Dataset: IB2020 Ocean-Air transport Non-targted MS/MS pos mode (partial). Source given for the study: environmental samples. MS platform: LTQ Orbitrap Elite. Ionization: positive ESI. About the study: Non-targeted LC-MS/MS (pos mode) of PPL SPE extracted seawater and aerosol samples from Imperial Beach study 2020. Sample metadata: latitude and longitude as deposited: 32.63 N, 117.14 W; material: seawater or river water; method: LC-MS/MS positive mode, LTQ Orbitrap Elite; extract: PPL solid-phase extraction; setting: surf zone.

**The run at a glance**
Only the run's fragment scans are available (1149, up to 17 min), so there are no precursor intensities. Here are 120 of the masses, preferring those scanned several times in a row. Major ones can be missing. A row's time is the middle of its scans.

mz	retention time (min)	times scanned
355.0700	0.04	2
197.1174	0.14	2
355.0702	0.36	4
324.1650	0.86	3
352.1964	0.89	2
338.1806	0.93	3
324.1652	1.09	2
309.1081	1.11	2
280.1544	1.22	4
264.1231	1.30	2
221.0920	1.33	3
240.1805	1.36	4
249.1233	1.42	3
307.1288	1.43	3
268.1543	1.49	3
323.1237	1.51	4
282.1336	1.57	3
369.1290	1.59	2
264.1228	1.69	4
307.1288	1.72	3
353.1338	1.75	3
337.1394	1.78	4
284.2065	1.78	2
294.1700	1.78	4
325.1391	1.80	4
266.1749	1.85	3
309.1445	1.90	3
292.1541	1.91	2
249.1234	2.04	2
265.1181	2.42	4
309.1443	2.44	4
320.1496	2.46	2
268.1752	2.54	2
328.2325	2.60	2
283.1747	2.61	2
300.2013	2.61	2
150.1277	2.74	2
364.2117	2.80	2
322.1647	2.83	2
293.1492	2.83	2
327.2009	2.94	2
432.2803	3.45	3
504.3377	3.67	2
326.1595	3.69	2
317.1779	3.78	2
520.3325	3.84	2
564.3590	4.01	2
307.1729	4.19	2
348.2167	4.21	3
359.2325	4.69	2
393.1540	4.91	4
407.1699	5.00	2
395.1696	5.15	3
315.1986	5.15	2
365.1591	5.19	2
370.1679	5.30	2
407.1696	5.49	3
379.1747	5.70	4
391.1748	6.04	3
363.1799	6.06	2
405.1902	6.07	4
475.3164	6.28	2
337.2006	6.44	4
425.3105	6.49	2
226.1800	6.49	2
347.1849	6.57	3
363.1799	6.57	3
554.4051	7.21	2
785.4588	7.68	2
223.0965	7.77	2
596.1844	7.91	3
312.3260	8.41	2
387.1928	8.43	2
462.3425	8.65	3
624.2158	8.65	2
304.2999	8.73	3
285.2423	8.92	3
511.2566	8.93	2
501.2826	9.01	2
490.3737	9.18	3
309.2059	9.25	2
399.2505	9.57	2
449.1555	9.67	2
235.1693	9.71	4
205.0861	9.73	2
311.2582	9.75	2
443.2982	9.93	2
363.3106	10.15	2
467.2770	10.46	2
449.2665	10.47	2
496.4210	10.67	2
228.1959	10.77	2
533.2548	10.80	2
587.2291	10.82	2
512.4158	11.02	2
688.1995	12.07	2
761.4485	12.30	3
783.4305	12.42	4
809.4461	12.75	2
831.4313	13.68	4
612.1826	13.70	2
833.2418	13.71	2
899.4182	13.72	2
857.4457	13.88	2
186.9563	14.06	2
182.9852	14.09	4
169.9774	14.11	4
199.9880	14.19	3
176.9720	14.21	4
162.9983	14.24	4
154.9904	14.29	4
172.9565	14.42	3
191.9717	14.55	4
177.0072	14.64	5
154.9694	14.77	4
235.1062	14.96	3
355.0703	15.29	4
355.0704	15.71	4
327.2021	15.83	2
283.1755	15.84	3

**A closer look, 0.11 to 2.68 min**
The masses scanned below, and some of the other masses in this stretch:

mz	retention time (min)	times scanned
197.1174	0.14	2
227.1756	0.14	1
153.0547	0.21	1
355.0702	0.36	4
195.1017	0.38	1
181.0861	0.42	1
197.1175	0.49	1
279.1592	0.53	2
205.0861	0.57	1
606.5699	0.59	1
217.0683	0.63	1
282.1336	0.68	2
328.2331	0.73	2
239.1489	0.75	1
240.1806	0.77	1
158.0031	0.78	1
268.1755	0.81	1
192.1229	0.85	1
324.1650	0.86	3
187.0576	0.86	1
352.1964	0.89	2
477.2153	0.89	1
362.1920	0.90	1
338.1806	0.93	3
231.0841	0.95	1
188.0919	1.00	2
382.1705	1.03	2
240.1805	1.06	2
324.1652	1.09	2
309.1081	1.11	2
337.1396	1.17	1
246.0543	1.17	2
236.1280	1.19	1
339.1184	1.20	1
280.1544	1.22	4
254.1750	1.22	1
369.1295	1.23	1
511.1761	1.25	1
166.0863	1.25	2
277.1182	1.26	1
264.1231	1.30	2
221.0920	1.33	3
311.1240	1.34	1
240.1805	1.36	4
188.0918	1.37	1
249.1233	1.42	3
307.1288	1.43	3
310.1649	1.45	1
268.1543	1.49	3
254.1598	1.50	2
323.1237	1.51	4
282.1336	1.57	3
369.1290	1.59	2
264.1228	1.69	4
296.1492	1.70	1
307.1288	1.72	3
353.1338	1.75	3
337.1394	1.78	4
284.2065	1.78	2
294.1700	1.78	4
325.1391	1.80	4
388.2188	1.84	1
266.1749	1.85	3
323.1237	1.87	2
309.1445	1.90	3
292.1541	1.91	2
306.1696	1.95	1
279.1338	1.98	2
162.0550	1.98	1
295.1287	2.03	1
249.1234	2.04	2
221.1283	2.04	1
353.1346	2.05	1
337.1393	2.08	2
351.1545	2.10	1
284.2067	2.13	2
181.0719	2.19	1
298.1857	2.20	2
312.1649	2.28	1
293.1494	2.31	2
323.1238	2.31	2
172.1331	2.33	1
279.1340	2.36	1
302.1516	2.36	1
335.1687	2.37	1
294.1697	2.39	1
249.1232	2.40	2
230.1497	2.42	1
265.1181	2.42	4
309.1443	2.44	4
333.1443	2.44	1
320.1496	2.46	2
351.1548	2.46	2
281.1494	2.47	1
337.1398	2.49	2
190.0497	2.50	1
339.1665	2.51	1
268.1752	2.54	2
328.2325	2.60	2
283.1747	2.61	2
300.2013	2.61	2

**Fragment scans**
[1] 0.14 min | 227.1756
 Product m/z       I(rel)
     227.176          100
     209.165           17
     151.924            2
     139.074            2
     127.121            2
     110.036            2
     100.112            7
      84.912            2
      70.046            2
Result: Formula candidates: C12H23N2O2+, score 0.50. Top candidate: [M+H]+ of C12H22N2O2. If C12H23N2O2+: assigned ions: 209.165 C12H21N2O+, 139.074 C8H11O2+, 127.121 C7H15N2+, 100.112 C6H14N+. Precursor loses H2O to 209.165.

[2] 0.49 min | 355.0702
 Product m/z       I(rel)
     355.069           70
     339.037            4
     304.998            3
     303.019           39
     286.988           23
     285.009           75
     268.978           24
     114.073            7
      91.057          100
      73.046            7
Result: Likely siloxane background ion. A better scan would help confirm this.

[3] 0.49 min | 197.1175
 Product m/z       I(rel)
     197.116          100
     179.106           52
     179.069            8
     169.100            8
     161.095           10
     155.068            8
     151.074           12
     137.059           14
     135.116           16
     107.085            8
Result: [M+H]+ of C11H16O3; probably Loliolide, CC1(C)CC(O)CC2(C)OC(=O)C=C12 or a near isomer.
Possible structures for C11H16O3 [M+H]+ (probability):
Loliolide, CC1(C)CC(O)CC2(C)OC(=O)C=C12 (0.42)
something else (0.58)
Peak formulas, by exact mass:
107.085 = C8H11+
135.116 = C10H15+
137.059 = C8H9O2+
151.074 = C9H11O2+
161.095 = C11H13O+
179.106 = C11H15O2+
197.116 = C11H17O3+ (precursor)

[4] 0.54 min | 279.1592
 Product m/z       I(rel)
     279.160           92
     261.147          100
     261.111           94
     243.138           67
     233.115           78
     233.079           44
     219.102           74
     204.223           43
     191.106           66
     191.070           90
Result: Ion formula C16H23O4+; adduct and structure open.

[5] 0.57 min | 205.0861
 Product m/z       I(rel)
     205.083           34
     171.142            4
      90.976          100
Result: Ion formula C12H13O3+; adduct and structure open. A better scan would help confirm this. Much of the strong signal is not assigned to this ion.

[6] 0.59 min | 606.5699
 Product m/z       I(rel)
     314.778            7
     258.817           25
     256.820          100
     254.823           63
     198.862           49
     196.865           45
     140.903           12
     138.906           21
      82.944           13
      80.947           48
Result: Likely inorganic or metal-containing ion.

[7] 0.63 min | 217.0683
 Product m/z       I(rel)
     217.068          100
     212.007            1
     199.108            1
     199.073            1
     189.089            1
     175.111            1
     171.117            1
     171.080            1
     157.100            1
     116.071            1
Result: Ion formula probably C7H14NaO6+. This spectrum alone may not be enough to confirm it.

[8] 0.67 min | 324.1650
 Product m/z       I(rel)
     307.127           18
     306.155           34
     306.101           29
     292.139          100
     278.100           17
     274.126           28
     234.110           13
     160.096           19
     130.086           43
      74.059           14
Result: C13H26NO8+; most likely C13H25NO8 as [M+H]+. No structure assigned. A better scan would help confirm this.
Peak formulas, by exact mass:
74.059 = C3H8NO+
130.086 = C6H12NO2+
160.096 = C7H14NO3+
274.126 = C12H20NO6+
292.139 = C12H22NO7+

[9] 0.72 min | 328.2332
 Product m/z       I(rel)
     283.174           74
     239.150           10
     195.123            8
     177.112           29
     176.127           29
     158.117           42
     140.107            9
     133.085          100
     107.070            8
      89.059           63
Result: Ion formula probably C14H34NO7+.
Peak formulas, by exact mass:
89.059 = C4H9O2+
107.070 = C4H11O3+
133.085 = C6H13O3+
158.117 = C8H16NO2+
176.127 = C8H18NO3+
177.112 = C8H17O4+
283.174 = C12H27O7+

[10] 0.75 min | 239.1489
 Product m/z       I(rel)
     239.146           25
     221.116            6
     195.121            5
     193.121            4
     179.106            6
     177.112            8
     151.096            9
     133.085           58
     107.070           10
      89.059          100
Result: [M+H]+ of C10H22O6; probably pentaethylene glycol, OCCOCCOCCOCCOCCO or a near isomer.
Possible structures for C10H22O6 [M+H]+ (probability):
pentaethylene glycol, OCCOCCOCCOCCOCCO (0.49)
something else (0.51)
Peak formulas, by exact mass:
89.059 = C4H9O2+
107.070 = C4H11O3+
133.085 = C6H13O3+
151.096 = C6H15O4+
177.112 = C8H17O4+
195.121 = C8H19O5+
239.146 = C10H23O6+ (precursor)

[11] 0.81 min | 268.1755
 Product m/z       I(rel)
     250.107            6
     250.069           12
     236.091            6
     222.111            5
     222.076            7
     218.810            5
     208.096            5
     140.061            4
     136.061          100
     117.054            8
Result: Ion formula probably C11H26NO6+. This spectrum alone may not be enough to confirm it.

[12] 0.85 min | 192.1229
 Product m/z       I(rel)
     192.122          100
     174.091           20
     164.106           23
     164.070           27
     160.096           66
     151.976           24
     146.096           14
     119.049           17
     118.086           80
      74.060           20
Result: C8H18NO4+; most likely C8H17NO4 as [M+H]+. No structure assigned.

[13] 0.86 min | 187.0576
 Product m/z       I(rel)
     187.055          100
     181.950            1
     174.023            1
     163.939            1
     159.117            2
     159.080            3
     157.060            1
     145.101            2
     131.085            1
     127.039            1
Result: Likely inorganic or metal-containing ion. A better scan would help confirm this.

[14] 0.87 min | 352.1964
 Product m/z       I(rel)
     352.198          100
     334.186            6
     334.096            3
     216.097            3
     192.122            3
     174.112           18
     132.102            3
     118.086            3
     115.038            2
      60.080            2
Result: Small ions: 174.112 C8H16NO3+, 132.102 C6H14NO2+, 118.086 C5H12NO2+, 115.038 C5H7O3+, 60.080 C3H10N+.

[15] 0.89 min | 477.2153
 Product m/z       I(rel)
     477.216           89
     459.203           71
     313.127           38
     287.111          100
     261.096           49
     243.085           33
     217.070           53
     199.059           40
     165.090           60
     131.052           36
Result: Precursor loses H2O to 459.203. Small ions: 165.090 C10H13O2+.

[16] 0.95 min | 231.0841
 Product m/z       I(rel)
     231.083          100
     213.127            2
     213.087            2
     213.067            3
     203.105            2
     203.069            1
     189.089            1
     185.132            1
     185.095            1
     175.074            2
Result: Ion formula probably C8H16NaO6+. This ion alone may not settle the call.

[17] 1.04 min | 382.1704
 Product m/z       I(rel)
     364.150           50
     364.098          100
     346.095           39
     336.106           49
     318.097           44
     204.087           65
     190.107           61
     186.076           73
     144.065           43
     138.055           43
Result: C15H28NO10+; most likely C15H27NO10 as [M+H]+. No structure assigned.

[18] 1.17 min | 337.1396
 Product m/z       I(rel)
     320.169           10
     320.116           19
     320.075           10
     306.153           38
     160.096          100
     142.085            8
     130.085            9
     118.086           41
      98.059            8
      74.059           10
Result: Ion formula probably C16H21N2O6+. A better scan would help confirm this.
Peak formulas, by exact mass:
74.059 = C3H8NO+
98.059 = C5H8NO+
118.086 = C5H12NO2+
130.085 = C6H12NO2+
142.085 = C7H12NO2+
160.096 = C7H14NO3+

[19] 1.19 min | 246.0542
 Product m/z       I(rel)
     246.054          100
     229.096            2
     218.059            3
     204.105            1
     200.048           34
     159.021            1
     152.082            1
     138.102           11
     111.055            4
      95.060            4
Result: Formula candidates: C8H12N3O4S+, score 0.96. Top candidate: [M+H]+ of C8H11N3O4S. If C8H12N3O4S+: peaks explained: 218.059 C7H12N3O3S+, 200.048 C7H10N3O2S+, 152.082 C7H10N3O+, 138.102 C7H12N3+, 111.055 C5H7N2O+, 95.060 C5H7N2+. Precursor loses CO to 218.059, CH2O2 to 200.048.

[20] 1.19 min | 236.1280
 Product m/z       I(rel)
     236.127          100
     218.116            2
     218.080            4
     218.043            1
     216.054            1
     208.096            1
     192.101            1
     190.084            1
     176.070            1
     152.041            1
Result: Ion formula C13H18NO3+; adduct and structure open. This ion alone may not settle the call.

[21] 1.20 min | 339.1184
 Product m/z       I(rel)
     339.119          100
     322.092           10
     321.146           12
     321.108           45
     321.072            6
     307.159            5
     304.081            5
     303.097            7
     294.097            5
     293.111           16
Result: C15H19N2O7+; most likely C15H18N2O7 as [M+H]+. No structure assigned.

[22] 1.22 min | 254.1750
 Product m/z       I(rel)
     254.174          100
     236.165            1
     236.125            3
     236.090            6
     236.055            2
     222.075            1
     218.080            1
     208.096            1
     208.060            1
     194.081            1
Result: Ion formula probably C14H24NO3+. This spectrum alone may not be enough to confirm it.

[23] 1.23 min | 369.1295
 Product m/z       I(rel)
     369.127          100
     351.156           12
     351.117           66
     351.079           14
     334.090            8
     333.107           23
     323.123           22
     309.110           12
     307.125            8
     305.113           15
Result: Formula candidates: C16H21N2O8+, score 0.82. Top candidate: [M+H]+ of C16H20N2O8. If C16H21N2O8+: assigned ions: 351.117 C16H19N2O7+, 334.090 C16H16NO7+, 333.107 C16H17N2O6+, 323.123 C15H19N2O6+. Precursor loses H2O to 351.117, 2 H2O to 333.107, CH2O2 to 323.123, CH2O2 + H2O to 305.113.

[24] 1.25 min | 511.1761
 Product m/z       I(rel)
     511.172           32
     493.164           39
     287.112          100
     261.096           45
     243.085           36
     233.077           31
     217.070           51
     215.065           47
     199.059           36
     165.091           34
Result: Precursor loses H2O to 493.164. Small ions: 165.091 C10H13O2+.

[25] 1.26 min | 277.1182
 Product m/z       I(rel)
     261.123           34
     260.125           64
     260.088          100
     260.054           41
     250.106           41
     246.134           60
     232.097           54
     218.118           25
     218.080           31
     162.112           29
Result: Ion formula C14H17N2O4+; adduct and structure open.

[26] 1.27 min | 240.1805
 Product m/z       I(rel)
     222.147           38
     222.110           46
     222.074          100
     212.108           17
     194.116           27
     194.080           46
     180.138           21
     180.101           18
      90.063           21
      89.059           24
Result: Ion formula C10H26NO5+; adduct and structure open. A better scan would help confirm this.

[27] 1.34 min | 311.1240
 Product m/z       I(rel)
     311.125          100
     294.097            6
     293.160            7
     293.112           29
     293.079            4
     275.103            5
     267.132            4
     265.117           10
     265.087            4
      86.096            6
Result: Formula candidates: C14H19N2O6+, score 0.93. Top candidate: [M+H]+ of C14H18N2O6. If C14H19N2O6+: fragment formulas: 294.097 C14H16NO6+, 293.112 C14H17N2O5+, 265.117 C13H17N2O4+, 86.096 C5H12N+. Precursor loses NH3 to 294.097, H2O to 293.112, 2 H2O to 275.103, CH2O2 to 265.117.

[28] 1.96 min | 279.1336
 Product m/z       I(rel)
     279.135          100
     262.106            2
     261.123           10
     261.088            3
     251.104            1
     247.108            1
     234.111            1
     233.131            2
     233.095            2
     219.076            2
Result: Precursor loses NH3 to 262.106, H2O to 261.123, CH4O to 247.108, CH3NO to 234.111.

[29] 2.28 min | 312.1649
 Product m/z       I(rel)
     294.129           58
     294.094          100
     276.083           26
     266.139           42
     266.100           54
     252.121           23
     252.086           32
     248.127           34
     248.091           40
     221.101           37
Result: Ion formula probably C12H26NO8+. A better scan would help confirm this.

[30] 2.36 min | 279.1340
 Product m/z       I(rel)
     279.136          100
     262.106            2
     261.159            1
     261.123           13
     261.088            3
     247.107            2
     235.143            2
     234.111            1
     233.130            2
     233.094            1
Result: Formula candidates: C14H19N2O4+, score 0.97. Top candidate: [M+H]+ of C14H18N2O4. If C14H19N2O4+: assigned product ions: 262.106 C14H16NO4+, 261.123 C14H17N2O3+, 247.107 C13H15N2O3+, 235.143 C13H19N2O2+, 234.111 C13H16NO3+. Precursor loses NH3 to 262.106, H2O to 261.123, CH4O to 247.107, CO2 to 235.143.

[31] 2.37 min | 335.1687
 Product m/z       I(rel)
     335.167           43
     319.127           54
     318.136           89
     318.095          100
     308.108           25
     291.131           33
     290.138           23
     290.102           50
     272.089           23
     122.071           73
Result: Ion formula probably C13H28NaO8+. This ion alone may not settle the call. Much of the strong signal is not assigned to this ion.

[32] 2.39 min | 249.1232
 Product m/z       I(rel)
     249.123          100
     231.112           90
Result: Ion formula C13H17N2O3+; adduct and structure open. A better scan would help confirm this.
Peak formulas, by exact mass:
231.112 = C13H15N2O2+
249.123 = C13H17N2O3+ (precursor)

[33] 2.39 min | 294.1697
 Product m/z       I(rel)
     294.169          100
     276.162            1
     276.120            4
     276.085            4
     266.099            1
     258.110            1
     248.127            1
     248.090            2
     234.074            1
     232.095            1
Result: Ion formula C16H24NO4+; adduct and structure open. This ion alone may not settle the call.

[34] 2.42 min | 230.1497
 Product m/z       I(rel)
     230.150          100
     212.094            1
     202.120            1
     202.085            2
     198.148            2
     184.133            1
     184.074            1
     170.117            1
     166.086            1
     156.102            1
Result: Small ions: 170.117 C9H16NO2+, 156.102 C8H14NO2+.

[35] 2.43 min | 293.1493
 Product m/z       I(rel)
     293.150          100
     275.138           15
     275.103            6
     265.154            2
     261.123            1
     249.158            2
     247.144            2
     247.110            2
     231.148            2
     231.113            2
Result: Precursor loses H2O to 275.138, CO to 265.154, CO2 to 249.158, CH2O2 to 247.144.

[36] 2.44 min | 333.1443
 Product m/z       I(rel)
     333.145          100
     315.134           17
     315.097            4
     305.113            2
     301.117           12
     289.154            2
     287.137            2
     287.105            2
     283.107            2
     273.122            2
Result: Precursor loses H2O to 315.134, C2H4 to 305.113, CH4O to 301.117, CO2 to 289.154.

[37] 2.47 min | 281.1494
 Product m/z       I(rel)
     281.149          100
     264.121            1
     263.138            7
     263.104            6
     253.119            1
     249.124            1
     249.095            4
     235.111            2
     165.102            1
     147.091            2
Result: Ion formula probably C14H21N2O4+.

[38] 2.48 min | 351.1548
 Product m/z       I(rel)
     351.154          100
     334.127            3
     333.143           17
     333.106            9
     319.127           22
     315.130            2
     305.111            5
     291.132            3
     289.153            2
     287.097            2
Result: Ion formula probably C17H23N2O6+.
Peak formulas, by exact mass:
289.153 = C16H21N2O3+
291.132 = C15H19N2O4+
305.111 = C15H17N2O5+
319.127 = C16H19N2O5+
333.143 = C17H21N2O5+
334.127 = C17H20NO6+
351.154 = C17H23N2O6+ (precursor)

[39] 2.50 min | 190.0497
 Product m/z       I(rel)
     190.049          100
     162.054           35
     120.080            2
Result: [M+H]+ of C10H7NO3; best candidate, uncertain: Kynurenic acid, O=C(O)c1cc(=O)c2ccccc2[nH]1.
Possible structures for C10H7NO3 [M+H]+ (probability):
Kynurenic acid, O=C(O)c1cc(=O)c2ccccc2[nH]1 (0.61)
8-hydroxy-2-quinolinecarboxylic acid, O=C(O)c1ccc2cccc(O)c2n1 (0.05)
something else (0.34)
Peak formulas, by exact mass:
162.054 = C9H8NO2+
190.049 = C10H8NO3+ (precursor)

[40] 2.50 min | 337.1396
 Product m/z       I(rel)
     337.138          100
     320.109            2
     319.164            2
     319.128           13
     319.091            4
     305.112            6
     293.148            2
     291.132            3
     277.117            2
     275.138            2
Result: Ion formula probably C16H21N2O6+.
Peak formulas, by exact mass:
275.138 = C15H19N2O3+
277.117 = C14H17N2O4+
291.132 = C15H19N2O4+
293.148 = C15H21N2O4+
305.112 = C15H17N2O5+
319.128 = C16H19N2O5+
337.138 = C16H21N2O6+ (precursor)

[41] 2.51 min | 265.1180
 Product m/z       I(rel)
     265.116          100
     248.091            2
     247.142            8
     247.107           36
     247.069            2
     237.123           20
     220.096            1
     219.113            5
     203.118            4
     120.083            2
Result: C13H17N2O4+; most likely C13H16N2O4 as [M+H]+. No structure assigned.
Peak formulas, by exact mass:
203.118 = C12H15N2O+
220.096 = C12H14NO3+
237.123 = C12H17N2O3+
247.107 = C13H15N2O3+
248.091 = C13H14NO4+
265.116 = C13H17N2O4+ (precursor)

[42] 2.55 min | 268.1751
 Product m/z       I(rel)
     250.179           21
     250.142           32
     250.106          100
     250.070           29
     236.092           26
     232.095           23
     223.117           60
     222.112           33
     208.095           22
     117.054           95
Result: Ion formula C11H26NO6+; adduct and structure open. A better scan would help confirm this.

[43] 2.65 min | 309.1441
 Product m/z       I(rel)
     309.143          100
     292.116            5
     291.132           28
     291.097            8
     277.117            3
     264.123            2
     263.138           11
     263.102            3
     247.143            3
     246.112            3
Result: Ion formula C15H21N2O5+; adduct and structure open.
Peak formulas, by exact mass:
246.112 = C14H16NO3+
247.143 = C14H19N2O2+
263.102 = C13H15N2O4+
263.138 = C14H19N2O3+
264.123 = C14H18NO4+
277.117 = C14H17N2O4+
291.132 = C15H19N2O4+
292.116 = C15H18NO5+
309.143 = C15H21N2O5+ (precursor)

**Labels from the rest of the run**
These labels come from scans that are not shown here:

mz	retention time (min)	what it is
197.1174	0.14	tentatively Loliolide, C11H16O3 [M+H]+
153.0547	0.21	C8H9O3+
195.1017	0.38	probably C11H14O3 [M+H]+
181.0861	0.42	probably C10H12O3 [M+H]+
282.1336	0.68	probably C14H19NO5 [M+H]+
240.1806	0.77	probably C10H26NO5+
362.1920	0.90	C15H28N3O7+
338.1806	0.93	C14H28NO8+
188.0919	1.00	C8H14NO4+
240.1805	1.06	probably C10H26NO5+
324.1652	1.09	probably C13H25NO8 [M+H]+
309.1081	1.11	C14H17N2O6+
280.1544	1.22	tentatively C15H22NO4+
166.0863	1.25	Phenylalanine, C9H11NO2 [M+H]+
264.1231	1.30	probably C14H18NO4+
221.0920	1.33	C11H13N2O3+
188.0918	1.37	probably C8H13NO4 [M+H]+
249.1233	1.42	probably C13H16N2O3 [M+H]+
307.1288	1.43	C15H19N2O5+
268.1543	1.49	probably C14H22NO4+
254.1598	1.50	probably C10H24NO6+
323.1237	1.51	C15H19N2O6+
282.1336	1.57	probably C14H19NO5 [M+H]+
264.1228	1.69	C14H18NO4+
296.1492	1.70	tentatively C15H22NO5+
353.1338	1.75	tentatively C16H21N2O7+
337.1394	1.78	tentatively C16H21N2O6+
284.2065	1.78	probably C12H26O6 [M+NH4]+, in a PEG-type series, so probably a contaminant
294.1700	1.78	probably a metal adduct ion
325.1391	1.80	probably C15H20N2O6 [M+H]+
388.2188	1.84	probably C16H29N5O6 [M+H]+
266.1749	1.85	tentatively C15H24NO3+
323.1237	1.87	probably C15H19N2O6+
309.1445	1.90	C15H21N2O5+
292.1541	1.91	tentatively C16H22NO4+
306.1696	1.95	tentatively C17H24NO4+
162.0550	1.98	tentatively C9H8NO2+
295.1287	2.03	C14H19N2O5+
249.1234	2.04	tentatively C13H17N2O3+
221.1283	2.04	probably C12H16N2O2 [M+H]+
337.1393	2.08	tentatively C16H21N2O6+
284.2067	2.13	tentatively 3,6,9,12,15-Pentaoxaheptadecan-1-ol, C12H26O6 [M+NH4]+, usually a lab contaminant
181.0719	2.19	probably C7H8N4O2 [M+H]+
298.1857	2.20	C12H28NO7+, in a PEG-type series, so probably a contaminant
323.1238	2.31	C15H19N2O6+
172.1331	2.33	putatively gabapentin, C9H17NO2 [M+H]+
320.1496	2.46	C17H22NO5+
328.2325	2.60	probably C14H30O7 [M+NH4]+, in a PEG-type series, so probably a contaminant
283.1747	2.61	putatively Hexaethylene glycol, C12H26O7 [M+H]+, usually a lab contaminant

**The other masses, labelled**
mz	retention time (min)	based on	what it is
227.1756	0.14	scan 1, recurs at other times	unlabelled (perhaps background, or a peak's tail)
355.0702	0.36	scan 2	probably a siloxane background ion
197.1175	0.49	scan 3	likely Loliolide or an isomer, C11H16O3 [M+H]+
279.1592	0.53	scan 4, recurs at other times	probably C16H23O4+ (perhaps background, or a peak's tail)
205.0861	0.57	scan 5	probably C12H13O3+ (the spectrum may be mixed)
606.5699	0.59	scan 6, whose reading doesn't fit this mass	unlabelled
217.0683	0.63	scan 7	tentatively C7H14NaO6+
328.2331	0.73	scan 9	tentatively C14H34NO7+
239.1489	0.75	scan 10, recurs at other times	likely pentaethylene glycol or an isomer, C10H22O6 [M+H]+, usually a lab contaminant (perhaps background, or a peak's tail)
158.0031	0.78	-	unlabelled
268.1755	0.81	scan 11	tentatively C11H26NO6+
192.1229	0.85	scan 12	probably C8H17NO4 [M+H]+
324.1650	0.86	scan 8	probably C13H25NO8 [M+H]+
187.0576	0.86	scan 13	probably an inorganic or metal-containing ion
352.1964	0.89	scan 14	unlabelled
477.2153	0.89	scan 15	unlabelled
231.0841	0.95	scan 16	tentatively C8H16NaO6+
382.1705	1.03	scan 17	probably C15H27NO10 [M+H]+
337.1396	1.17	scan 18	tentatively C16H21N2O6+
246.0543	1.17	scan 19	unlabelled
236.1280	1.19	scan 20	probably C13H18NO3+
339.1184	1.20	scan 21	probably C15H18N2O7 [M+H]+
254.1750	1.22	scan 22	tentatively C14H24NO3+
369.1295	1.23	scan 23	unlabelled
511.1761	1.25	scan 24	unlabelled
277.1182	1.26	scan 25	probably C14H17N2O4+
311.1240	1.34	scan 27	unlabelled
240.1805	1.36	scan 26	probably C10H26NO5+, in a PEG-type series, so probably a contaminant
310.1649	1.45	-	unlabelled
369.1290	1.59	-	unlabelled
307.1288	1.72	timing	probably [M+H-H2O]+ of the molecule that gives 325.1391 (C15H20N2O6)
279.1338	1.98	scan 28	unlabelled
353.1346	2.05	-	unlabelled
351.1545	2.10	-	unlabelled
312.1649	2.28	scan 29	tentatively C12H26NO8+
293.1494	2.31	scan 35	unlabelled
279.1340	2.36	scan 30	unlabelled
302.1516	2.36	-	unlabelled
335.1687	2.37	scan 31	tentatively C13H28NaO8+ (the spectrum may be mixed)
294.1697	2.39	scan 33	probably C16H24NO4+
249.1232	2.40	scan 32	probably C13H17N2O3+
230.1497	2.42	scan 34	unlabelled
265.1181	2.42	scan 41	probably C13H16N2O4 [M+H]+
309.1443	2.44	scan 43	C15H21N2O5+
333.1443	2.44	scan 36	unlabelled
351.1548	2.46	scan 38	tentatively C17H23N2O6+
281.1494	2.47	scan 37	tentatively C14H21N2O4+
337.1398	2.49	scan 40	tentatively C16H21N2O6+
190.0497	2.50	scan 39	tentatively Kynurenic acid, C10H7NO3 [M+H]+
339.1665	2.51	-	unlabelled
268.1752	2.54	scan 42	probably C11H26NO6+
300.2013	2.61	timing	probably [M+NH4]+ of the molecule that gives 283.1747 (putatively Hexaethylene glycol), usually a lab contaminant

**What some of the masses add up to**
- At 1.80 min, 2 masses probably come from one molecule, C15H20N2O6: 325.1391 [M+H]+ and 307.1288 [M+H-H2O]+.
- At 2.61 min, 2 masses probably come from one molecule, putatively Hexaethylene glycol (C12H26O7), usually a lab contaminant: 283.1747 [M+H]+ and 300.2013 [M+NH4]+.